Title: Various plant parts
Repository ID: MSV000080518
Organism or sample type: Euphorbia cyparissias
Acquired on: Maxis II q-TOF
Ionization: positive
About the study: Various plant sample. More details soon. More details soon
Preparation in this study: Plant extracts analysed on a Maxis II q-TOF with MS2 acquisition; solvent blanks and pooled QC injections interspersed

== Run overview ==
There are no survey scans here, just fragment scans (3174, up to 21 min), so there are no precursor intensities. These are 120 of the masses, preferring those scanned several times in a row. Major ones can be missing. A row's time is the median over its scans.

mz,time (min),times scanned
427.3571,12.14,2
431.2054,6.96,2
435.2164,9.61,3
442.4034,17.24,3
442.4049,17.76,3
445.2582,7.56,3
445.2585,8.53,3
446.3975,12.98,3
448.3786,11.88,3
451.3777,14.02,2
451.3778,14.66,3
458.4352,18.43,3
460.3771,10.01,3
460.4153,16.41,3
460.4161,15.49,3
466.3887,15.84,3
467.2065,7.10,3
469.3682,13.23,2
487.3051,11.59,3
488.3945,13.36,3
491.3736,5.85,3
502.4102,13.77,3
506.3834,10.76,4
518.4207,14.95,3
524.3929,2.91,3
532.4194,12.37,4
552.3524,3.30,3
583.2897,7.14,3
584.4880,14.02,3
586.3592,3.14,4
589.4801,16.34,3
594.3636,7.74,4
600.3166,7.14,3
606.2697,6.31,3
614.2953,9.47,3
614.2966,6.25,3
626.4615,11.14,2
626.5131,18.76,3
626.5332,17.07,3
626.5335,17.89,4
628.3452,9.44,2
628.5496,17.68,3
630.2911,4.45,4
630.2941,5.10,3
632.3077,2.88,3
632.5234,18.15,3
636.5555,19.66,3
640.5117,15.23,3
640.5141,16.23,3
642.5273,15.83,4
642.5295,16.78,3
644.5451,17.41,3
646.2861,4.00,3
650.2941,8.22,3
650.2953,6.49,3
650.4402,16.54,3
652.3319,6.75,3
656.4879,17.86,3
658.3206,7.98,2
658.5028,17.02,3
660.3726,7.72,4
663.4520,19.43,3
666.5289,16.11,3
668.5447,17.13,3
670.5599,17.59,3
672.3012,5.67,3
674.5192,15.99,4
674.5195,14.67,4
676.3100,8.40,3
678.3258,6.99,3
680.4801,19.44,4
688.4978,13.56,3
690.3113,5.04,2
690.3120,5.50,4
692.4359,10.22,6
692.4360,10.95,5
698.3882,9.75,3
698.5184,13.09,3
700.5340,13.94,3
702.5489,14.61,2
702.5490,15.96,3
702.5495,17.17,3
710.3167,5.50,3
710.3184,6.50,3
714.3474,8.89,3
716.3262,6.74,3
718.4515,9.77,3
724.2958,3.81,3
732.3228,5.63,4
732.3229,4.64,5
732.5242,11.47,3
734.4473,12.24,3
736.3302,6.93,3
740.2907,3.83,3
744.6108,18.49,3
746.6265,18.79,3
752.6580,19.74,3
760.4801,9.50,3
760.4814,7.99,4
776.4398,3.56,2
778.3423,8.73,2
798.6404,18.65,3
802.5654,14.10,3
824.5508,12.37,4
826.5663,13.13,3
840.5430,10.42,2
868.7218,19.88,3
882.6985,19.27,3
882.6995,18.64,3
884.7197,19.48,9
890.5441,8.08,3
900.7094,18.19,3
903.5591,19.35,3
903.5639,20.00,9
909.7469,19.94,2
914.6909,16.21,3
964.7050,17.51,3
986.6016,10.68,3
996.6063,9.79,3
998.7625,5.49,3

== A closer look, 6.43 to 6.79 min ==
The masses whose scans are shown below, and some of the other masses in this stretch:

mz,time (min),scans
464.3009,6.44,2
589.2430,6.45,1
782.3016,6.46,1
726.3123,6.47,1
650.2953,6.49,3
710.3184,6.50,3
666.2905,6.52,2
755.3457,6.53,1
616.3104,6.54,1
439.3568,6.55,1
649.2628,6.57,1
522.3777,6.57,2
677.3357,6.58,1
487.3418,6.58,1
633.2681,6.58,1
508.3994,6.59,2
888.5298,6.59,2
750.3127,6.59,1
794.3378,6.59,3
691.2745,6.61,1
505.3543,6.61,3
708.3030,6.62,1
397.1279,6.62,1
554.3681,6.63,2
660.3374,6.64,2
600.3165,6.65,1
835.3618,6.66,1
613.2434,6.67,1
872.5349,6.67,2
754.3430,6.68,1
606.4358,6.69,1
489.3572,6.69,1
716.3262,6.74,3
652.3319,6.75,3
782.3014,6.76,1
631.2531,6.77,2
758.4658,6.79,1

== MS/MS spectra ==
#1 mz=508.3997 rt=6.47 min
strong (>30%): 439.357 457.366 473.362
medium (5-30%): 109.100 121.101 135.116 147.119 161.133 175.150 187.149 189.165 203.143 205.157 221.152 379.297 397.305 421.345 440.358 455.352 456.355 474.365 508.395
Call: C30H54NO5+; most likely C30H50O5 as [M+NH4]+. No structure assigned. (p = 0.98).
Peaks:
- 508.395 C30H54NO5+ (precursor)
- 473.362 C30H49O4+
- 455.352 C30H47O3+
- 397.305 C27H41O2+
- 379.297 C27H39O+
- 221.152 C14H21O2+
- 205.157 C14H21O+
- 203.143 C14H19O+
- 189.165 C14H21+
- 187.149 C14H19+
- 175.150 C13H19+
- 161.133 C12H17+
- 135.116 C10H15+
- 109.100 C8H13+

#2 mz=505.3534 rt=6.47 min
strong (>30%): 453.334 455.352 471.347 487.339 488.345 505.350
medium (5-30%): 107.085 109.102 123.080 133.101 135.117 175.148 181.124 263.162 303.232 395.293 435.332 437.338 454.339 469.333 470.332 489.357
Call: Composition C30H49O6+; not identified further. This ion alone may not settle the call. (p = 0.92).
Peaks:
- 505.350 C30H49O6+ (precursor)
- 487.339 C30H47O5+
- 469.333 C30H45O4+
- 395.293 C27H39O2+
- 303.232 C20H31O2+
- 263.162 C16H23O3+
- 181.124 C11H17O2+
- 175.148 C13H19+
- 135.117 C10H15+
- 123.080 C8H11O+
- 109.102 C8H13+
- 107.085 C8H11+

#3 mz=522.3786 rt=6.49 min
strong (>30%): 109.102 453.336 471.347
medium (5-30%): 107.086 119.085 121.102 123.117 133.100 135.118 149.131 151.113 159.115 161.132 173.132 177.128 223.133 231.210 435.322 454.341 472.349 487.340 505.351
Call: C30H52NO6+; most likely C30H48O6 as [M+NH4]+. No structure assigned.

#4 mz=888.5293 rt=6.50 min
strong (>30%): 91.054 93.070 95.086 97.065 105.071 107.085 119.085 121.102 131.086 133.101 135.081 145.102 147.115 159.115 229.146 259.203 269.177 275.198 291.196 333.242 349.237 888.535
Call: Low-mass fragments fit 93.070 C7H9+. Formula: undetermined. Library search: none.

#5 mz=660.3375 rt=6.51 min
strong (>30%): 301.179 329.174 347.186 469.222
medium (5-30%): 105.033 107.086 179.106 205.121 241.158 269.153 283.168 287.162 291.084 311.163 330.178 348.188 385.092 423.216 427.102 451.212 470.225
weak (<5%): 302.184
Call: Ion formula probably C35H50NO11+. This ion alone may not settle the call. (p = 0.54).
Peaks:
- 469.222 C27H33O7+
- 423.216 C26H31O5+
- 385.092 C20H17O8+
- 347.186 C20H27O5+
- 329.174 C20H25O4+
- 311.163 C20H23O3+
- 301.179 C19H25O3+
- 291.084 C15H15O6+
- 287.162 C18H23O3+
- 283.168 C19H23O2+
- 269.153 C18H21O2+
- 241.158 C17H21O+
- 205.121 C13H17O2+
- 179.106 C11H15O2+
- 107.086 C8H11+
- 105.033 C7H5O+

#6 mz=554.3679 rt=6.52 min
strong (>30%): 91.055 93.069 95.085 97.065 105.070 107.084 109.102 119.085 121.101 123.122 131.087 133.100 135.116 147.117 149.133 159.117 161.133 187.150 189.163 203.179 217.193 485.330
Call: Ion formula probably C30H52NO8+. A better scan would help confirm this. (p = 0.79).
Peaks:
- 217.193 C16H25+
- 203.179 C15H23+
- 189.163 C14H21+
- 187.150 C14H19+
- 161.133 C12H17+
- 159.117 C12H15+
- 149.133 C11H17+
- 147.117 C11H15+
- 135.116 C10H15+
- 131.087 C10H11+
- 119.085 C9H11+
- 109.102 C8H13+
- 107.084 C8H11+
- 105.070 C8H9+
- 97.065 C6H9O+
- 95.085 C7H11+
- 93.069 C7H9+
- 91.055 C7H7+

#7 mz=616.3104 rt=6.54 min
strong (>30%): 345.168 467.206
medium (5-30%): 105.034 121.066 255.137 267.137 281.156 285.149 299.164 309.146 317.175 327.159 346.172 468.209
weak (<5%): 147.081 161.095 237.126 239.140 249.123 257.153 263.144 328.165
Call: C33H46NO10+; most likely C33H42O10 as [M+NH4]+. No structure assigned. A better scan would help confirm this. (p = 0.90).
Peaks:
- 467.206 C27H31O7+
- 345.168 C20H25O5+
- 327.159 C20H23O4+
- 317.175 C19H25O4+
- 309.146 C20H21O3+
- 299.164 C19H23O3+
- 285.149 C18H21O3+
- 267.137 C18H19O2+
- 255.137 C17H19O2+
- 121.066 C8H9O+
- 105.034 C7H5O+

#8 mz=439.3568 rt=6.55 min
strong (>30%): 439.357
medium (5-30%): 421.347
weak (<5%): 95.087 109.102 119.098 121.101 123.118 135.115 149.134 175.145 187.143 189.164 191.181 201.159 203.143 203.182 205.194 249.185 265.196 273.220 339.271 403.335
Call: Composition C30H47O2+; not identified further. (p = 0.99).
Peaks:
- 439.357 C30H47O2+ (precursor)
- 421.347 C30H45O+
- 403.335 C30H43+
- 339.271 C24H35O+
- 273.220 C19H29O+
- 265.196 C20H25+
- 249.185 C16H25O2+
- 205.194 C15H25+
- 203.143 C14H19O+
- 191.181 C14H23+
- 189.164 C14H21+
- 149.134 C11H17+
- 135.115 C10H15+
- 123.118 C9H15+
- 109.102 C8H13+

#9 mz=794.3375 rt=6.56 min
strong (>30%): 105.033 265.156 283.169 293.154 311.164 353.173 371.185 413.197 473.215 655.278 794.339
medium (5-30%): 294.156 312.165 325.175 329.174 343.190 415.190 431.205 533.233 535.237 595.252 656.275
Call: Tentatively Trigoheterin B, C=C(C)C1(OC(C)=O)C(OC(=O)c2ccccc2)C(C)C2(O)C(C(OC(C)=O)C3(C)OC4(C(OC(=O)c5ccccc5)C(C)CC24)C3OC(C)=O)C1OC(C)=O or a related isomer (C42H48O14, [M+NH4]+). (p = 0.51).
Peaks:
- 794.339 C42H52NO14+ (precursor)
- 656.275 C34H42NO12+
- 655.278 C35H43O12+
- 595.252 C33H39O10+
- 533.233 C28H37O10+
- 473.215 C26H33O8+
- 431.205 C24H31O7+
- 415.190 C27H27O4+
- 371.185 C22H27O5+
- 353.173 C22H25O4+
- 343.190 C21H27O4+
- 329.174 C20H25O4+
- 325.175 C21H25O3+
- 311.164 C20H23O3+
- 293.154 C20H21O2+
- 283.169 C19H23O2+
- 265.156 C19H21O+
- 105.033 C7H5O+

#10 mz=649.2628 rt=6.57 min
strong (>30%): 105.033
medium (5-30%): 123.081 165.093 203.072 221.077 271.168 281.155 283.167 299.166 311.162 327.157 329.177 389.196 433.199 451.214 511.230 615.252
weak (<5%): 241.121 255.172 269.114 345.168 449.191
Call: Ion formula probably C36H41O11+. (p = 0.54).
Peaks:
- 511.230 C29H35O8+
- 449.191 C27H29O6+
- 433.199 C27H29O5+
- 345.168 C20H25O5+
- 327.157 C20H23O4+
- 311.162 C20H23O3+
- 299.166 C19H23O3+
- 283.167 C19H23O2+
- 281.155 C19H21O2+
- 271.168 C18H23O2+
- 269.114 C17H17O3+
- 255.172 C18H23O+
- 241.121 C16H17O2+
- 203.072 C12H11O3+
- 165.093 C10H13O2+
- 123.081 C8H11O+
- 105.033 C7H5O+

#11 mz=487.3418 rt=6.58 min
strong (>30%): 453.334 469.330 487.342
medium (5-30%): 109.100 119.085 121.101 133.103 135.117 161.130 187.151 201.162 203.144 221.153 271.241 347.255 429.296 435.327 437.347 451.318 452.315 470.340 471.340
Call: Composition C30H47O5+; not identified further. (p = 0.93).
Peaks:
- 487.342 C30H47O5+ (precursor)
- 469.330 C30H45O4+
- 451.318 C30H43O3+
- 429.296 C27H41O4+
- 347.255 C22H35O3+
- 271.241 C20H31+
- 221.153 C14H21O2+
- 203.144 C14H19O+
- 201.162 C15H21+
- 135.117 C10H15+
- 119.085 C9H11+
- 109.100 C8H13+

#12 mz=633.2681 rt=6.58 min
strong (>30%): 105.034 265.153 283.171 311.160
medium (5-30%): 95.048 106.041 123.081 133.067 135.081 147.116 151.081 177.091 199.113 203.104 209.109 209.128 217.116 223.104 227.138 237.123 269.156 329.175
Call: Ion formula probably C36H41O10+. (p = 0.57).
Chance of each structure for C36H40O10 [M+H]+:
- 38% orthosiphonone D, C=CC1(C)CC(=O)C2C(O)(C1=O)C(OC(C)=O)CC1C(C)(C)C(OC(=O)c3ccccc3)C(O)C(OC(=O)c3ccccc3)C12C
- 3% C=CC1(C)CC(=O)C2C(O)(C1=O)C(OC(C)=O)CC1C(C)(C)C(OC(=O)c3ccccc3)C(OC(=O)c3ccccc3)C(O)C12C
- 59% not listed
Peaks:
- 329.175 C20H25O4+
- 311.160 C20H23O3+
- 283.171 C19H23O2+
- 269.156 C18H21O2+
- 199.113 C14H15O+
- 177.091 C11H13O2+
- 147.116 C11H15+
- 135.081 C9H11O+
- 123.081 C8H11O+
- 105.034 C7H5O+
- 95.048 C6H7O+

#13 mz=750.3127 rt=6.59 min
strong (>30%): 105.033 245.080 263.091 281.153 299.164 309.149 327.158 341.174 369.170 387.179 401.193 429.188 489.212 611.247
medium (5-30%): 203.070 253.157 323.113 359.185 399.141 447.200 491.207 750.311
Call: C40H48NO13+; most likely C40H44O13 as [M+NH4]+. No structure assigned. (p = 0.98).
Peaks:
- 750.311 C40H48NO13+ (precursor)
- 611.247 C33H39O11+
- 489.212 C26H33O9+
- 447.200 C24H31O8+
- 429.188 C24H29O7+
- 387.179 C22H27O6+
- 369.170 C22H25O5+
- 359.185 C21H27O5+
- 341.174 C21H25O4+
- 327.158 C20H23O4+
- 323.113 C16H19O7+
- 309.149 C20H21O3+
- 299.164 C19H23O3+
- 281.153 C19H21O2+
- 263.091 C14H15O5+
- 253.157 C18H21O+
- 245.080 C14H13O4+
- 203.070 C12H11O3+
- 105.033 C7H5O+

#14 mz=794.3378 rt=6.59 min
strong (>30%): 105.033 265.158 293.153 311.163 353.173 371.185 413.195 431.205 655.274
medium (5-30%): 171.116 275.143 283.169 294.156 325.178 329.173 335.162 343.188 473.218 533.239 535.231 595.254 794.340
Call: Tentatively Trigoheterin B, C=C(C)C1(OC(C)=O)C(OC(=O)c2ccccc2)C(C)C2(O)C(C(OC(C)=O)C3(C)OC4(C(OC(=O)c5ccccc5)C(C)CC24)C3OC(C)=O)C1OC(C)=O or a related isomer (C42H48O14, [M+NH4]+). (p = 0.51).
Peaks:
- 794.340 C42H52NO14+ (precursor)
- 655.274 C35H43O12+
- 595.254 C33H39O10+
- 533.239 C28H37O10+
- 413.195 C24H29O6+
- 371.185 C22H27O5+
- 353.173 C22H25O4+
- 343.188 C21H27O4+
- 335.162 C22H23O3+
- 329.173 C20H25O4+
- 325.178 C21H25O3+
- 311.163 C20H23O3+
- 293.153 C20H21O2+
- 283.169 C19H23O2+
- 275.143 C20H19O+
- 265.158 C19H21O+
- 171.116 C13H15+
- 105.033 C7H5O+

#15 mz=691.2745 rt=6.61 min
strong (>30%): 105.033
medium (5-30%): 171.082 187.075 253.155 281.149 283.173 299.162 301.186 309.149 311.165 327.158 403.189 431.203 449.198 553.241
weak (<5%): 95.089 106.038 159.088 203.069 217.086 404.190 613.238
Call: Ion formula probably C38H43O12+. (p = 0.59).
Peaks:
- 613.238 C36H37O9+
- 553.241 C31H37O9+
- 403.189 C26H27O4+
- 327.158 C20H23O4+
- 311.165 C20H23O3+
- 309.149 C20H21O3+
- 299.162 C19H23O3+
- 283.173 C12H27O7+
- 217.086 C13H13O3+
- 203.069 C12H11O3+
- 187.075 C12H11O2+
- 171.082 C12H11O+
- 105.033 C7H5O+

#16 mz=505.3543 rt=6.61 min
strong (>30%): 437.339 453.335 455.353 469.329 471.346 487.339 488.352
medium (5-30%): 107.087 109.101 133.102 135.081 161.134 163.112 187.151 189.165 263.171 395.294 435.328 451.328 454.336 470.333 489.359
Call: Ion formula probably C30H49O6+. This ion alone may not settle the call.

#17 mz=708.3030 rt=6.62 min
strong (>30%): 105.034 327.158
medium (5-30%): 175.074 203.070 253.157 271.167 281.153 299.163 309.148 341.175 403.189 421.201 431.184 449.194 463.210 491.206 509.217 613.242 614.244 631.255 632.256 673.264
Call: C38H46NO12+; most likely C38H42O12 as [M+NH4]+. No structure assigned. (p = 0.98).
Peaks:
- 673.264 C38H41O11+
- 631.255 C36H39O10+
- 613.242 C36H37O9+
- 509.217 C29H33O8+
- 463.210 C28H31O6+
- 449.194 C27H29O6+
- 431.184 C27H27O5+
- 403.189 C26H27O4+
- 341.175 C21H25O4+
- 327.158 C20H23O4+
- 309.148 C20H21O3+
- 299.163 C19H23O3+
- 281.153 C19H21O2+
- 271.167 C18H23O2+
- 253.157 C18H21O+
- 203.070 C12H11O3+
- 175.074 C11H11O2+
- 105.034 C7H5O+

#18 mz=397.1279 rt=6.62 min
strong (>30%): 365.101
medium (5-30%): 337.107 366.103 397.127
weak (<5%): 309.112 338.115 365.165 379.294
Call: C22H21O7+; most likely C22H20O7 as [M+H]+. No structure assigned. (p = 0.92).
Chance of each structure for C22H20O7 [M+H]+:
- 5% COC(=O)Cc1c(C)c2ccc(OCC(=O)c3cccc(OC)c3)cc2oc1=O
- 5% COC(=O)Cc1c(C)c2ccc(OCC(=O)OCc3ccccc3)cc2oc1=O
- 90% not listed
Peaks:
- 397.127 C22H21O7+ (precursor)
- 365.101 C21H17O6+
- 337.107 C20H17O5+
- 309.112 C19H17O4+

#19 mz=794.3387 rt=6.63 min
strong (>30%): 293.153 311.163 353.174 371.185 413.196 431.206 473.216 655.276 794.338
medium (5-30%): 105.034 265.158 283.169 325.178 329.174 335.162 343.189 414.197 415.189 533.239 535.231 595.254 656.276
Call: Tentatively Trigoheterin B, C=C(C)C1(OC(C)=O)C(OC(=O)c2ccccc2)C(C)C2(O)C(C(OC(C)=O)C3(C)OC4(C(OC(=O)c5ccccc5)C(C)CC24)C3OC(C)=O)C1OC(C)=O or a related isomer (C42H48O14, [M+NH4]+). (p = 0.51).
Peaks:
- 794.338 C42H52NO14+ (precursor)
- 656.276 C34H42NO12+
- 655.276 C35H43O12+
- 595.254 C33H39O10+
- 535.231 C31H35O8+
- 533.239 C28H37O10+
- 431.206 C24H31O7+
- 415.189 C27H27O4+
- 371.185 C22H27O5+
- 353.174 C22H25O4+
- 343.189 C21H27O4+
- 335.162 C22H23O3+
- 329.174 C20H25O4+
- 325.178 C21H25O3+
- 311.163 C20H23O3+
- 293.153 C20H21O2+
- 283.169 C19H23O2+
- 265.158 C19H21O+
- 105.034 C7H5O+

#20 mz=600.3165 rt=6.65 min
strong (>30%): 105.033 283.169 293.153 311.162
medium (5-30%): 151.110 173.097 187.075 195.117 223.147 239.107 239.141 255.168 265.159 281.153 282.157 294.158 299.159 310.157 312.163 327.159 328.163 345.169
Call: C33H46NO9+; most likely C33H42O9 as [M+NH4]+. No structure assigned. A better scan would help confirm this. (p = 0.92).
Peaks:
- 345.169 C20H25O5+
- 327.159 C20H23O4+
- 311.162 C20H23O3+
- 310.157 C23H20N+
- 293.153 C20H21O2+
- 283.169 C19H23O2+
- 281.153 C19H21O2+
- 265.159 C19H21O+
- 239.141 C17H19O+
- 239.107 C16H15O2+
- 223.147 C17H19+
- 195.117 C15H15+
- 187.075 C12H11O2+
- 173.097 C12H13O+
- 151.110 C10H15O+
- 105.033 C7H5O+

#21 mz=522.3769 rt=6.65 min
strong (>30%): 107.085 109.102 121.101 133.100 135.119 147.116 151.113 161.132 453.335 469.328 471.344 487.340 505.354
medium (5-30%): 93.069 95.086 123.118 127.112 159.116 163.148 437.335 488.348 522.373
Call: C30H52NO6+; most likely C30H48O6 as [M+NH4]+. No structure assigned. (p = 0.94).
Peaks:
- 522.373 C30H52NO6+ (precursor)
- 505.354 C30H49O6+
- 487.340 C30H47O5+
- 469.328 C30H45O4+
- 163.148 C12H19+
- 161.132 C12H17+
- 159.116 C12H15+
- 151.113 C10H15O+
- 147.116 C11H15+
- 127.112 C8H15O+
- 123.118 C9H15+
- 109.102 C8H13+
- 107.085 C8H11+
- 95.086 C7H11+
- 93.069 C7H9+

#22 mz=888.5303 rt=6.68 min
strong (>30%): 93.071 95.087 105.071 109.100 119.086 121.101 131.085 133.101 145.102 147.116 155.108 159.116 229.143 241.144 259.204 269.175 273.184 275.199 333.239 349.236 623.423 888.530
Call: Low-mass fragments fit 95.087 C7H11+, 93.071 C7H9+. Formula: undetermined. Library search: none. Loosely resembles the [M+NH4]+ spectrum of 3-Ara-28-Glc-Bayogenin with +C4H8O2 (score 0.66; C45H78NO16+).

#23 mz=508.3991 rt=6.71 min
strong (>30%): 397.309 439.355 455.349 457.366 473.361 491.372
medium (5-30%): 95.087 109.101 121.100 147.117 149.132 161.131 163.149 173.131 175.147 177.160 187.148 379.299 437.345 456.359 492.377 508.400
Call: C30H54NO5+; most likely C30H50O5 as [M+NH4]+. No structure assigned. (p = 0.97).
Peaks:
- 508.400 C30H54NO5+ (precursor)
- 491.372 C30H51O5+
- 473.361 C30H49O4+
- 455.349 C30H47O3+
- 437.345 C30H45O2+
- 397.309 C27H41O2+
- 379.299 C27H39O+
- 187.148 C14H19+
- 175.147 C13H19+
- 173.131 C13H17+
- 163.149 C12H19+
- 161.131 C12H17+
- 149.132 C11H17+
- 147.117 C11H15+
- 109.101 C8H13+
- 95.087 C7H11+

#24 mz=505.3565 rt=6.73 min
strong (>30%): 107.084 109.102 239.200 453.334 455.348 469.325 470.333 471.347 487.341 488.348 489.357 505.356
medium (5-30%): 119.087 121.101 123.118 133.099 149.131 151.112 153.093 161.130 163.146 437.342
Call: Ion formula probably C30H49O6+. (p = 0.52).
Peaks:
- 505.356 C30H49O6+ (precursor)
- 487.341 C30H47O5+
- 469.325 C30H45O4+
- 239.200 C15H27O2+
- 161.130 C12H17+
- 151.112 C10H15O+
- 149.131 C11H17+
- 123.118 C9H15+
- 119.087 C9H11+
- 109.102 C8H13+
- 107.084 C8H11+

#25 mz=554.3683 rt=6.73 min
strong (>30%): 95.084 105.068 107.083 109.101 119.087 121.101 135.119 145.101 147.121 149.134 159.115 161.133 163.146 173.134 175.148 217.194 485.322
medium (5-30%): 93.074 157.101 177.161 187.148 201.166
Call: C30H52NO8+; most likely C30H48O8 as [M+NH4]+. No structure assigned. A better scan would help confirm this. (p = 0.87).
Chance of each structure for C30H48O8 [M+NH4]+:
- 14% Pladienolide B, CCC(O)C(C)C1OC1CC(C)C=CC=C(C)C1OC(=O)CC(O)CCC(C)(O)C(OC(C)=O)C=CC1C
- 86% not listed
Peaks:
- 217.194 C16H25+
- 187.148 C14H19+
- 175.148 C13H19+
- 163.146 C12H19+
- 161.133 C12H17+
- 159.115 C12H15+
- 157.101 C12H13+
- 149.134 C11H17+
- 145.101 C11H13+
- 119.087 C9H11+
- 109.101 C8H13+
- 107.083 C8H11+
- 105.068 C8H9+
- 95.084 C7H11+

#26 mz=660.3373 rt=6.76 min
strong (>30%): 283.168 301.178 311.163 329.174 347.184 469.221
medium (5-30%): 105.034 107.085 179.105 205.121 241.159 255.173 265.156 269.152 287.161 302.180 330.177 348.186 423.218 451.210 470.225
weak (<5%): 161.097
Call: Ion formula probably C35H50NO11+. This ion alone may not settle the call. (p = 0.79).
Peaks:
- 469.221 C27H33O7+
- 451.210 C27H31O6+
- 347.184 C20H27O5+
- 329.174 C20H25O4+
- 311.163 C20H23O3+
- 301.178 C19H25O3+
- 287.161 C18H23O3+
- 283.168 C19H23O2+
- 269.152 C18H21O2+
- 265.156 C19H21O+
- 255.173 C18H23O+
- 241.159 C17H21O+
- 205.121 C13H17O2+
- 179.105 C11H15O2+
- 161.097 C11H13O+
- 107.085 C8H11+
- 105.034 C7H5O+

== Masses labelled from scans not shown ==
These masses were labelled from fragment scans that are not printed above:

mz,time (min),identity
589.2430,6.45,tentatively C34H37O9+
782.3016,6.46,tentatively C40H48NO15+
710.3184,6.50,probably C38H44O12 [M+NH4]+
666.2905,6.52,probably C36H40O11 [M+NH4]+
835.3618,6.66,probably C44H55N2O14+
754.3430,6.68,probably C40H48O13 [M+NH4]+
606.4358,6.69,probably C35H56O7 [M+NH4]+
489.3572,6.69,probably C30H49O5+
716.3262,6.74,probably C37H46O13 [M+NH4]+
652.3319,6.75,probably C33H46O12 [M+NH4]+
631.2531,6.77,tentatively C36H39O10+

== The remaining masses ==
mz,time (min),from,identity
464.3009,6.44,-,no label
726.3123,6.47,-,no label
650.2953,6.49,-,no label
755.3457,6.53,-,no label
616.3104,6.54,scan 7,probably C33H42O10 [M+NH4]+
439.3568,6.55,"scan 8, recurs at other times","C30H47O2+ (perhaps background, or a peak's tail)"
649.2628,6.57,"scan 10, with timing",probably [M+H]+ of the molecule that gives 666.2905 (C36H40O11)
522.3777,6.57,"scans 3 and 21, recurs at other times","probably C30H48O6 [M+NH4]+ (perhaps background, or a peak's tail)"
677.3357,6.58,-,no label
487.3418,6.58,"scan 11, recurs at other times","C30H47O5+ (perhaps background, or a peak's tail)"
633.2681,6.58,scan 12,tentatively C36H41O10+
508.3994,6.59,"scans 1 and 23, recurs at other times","probably C30H50O5 [M+NH4]+ (perhaps background, or a peak's tail)"
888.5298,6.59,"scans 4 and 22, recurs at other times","no label (perhaps background, or a peak's tail)"
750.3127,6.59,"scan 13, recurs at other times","probably C40H44O13 [M+NH4]+ (perhaps background, or a peak's tail)"
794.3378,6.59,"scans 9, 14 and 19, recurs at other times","tentatively Trigoheterin B or an isomer, C42H48O14 [M+NH4]+ (perhaps background, or a peak's tail)"
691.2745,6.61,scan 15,tentatively C38H43O12+
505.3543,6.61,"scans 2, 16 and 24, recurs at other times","probably C30H49O6+ (perhaps background, or a peak's tail)"
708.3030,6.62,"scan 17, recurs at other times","probably C38H42O12 [M+NH4]+ (perhaps background, or a peak's tail)"
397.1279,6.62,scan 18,probably C22H20O7 [M+H]+
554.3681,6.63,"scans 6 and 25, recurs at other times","probably C30H48O8 [M+NH4]+ (perhaps background, or a peak's tail)"
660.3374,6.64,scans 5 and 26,tentatively C35H50NO11+
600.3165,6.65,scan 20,probably C33H42O9 [M+NH4]+
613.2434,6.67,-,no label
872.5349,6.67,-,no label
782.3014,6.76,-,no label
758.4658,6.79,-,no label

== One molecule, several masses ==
- At 6.52 min, 2 masses probably come from one molecule, C36H40O11: 666.2905 [M+NH4]+ and 649.2628 [M+H]+.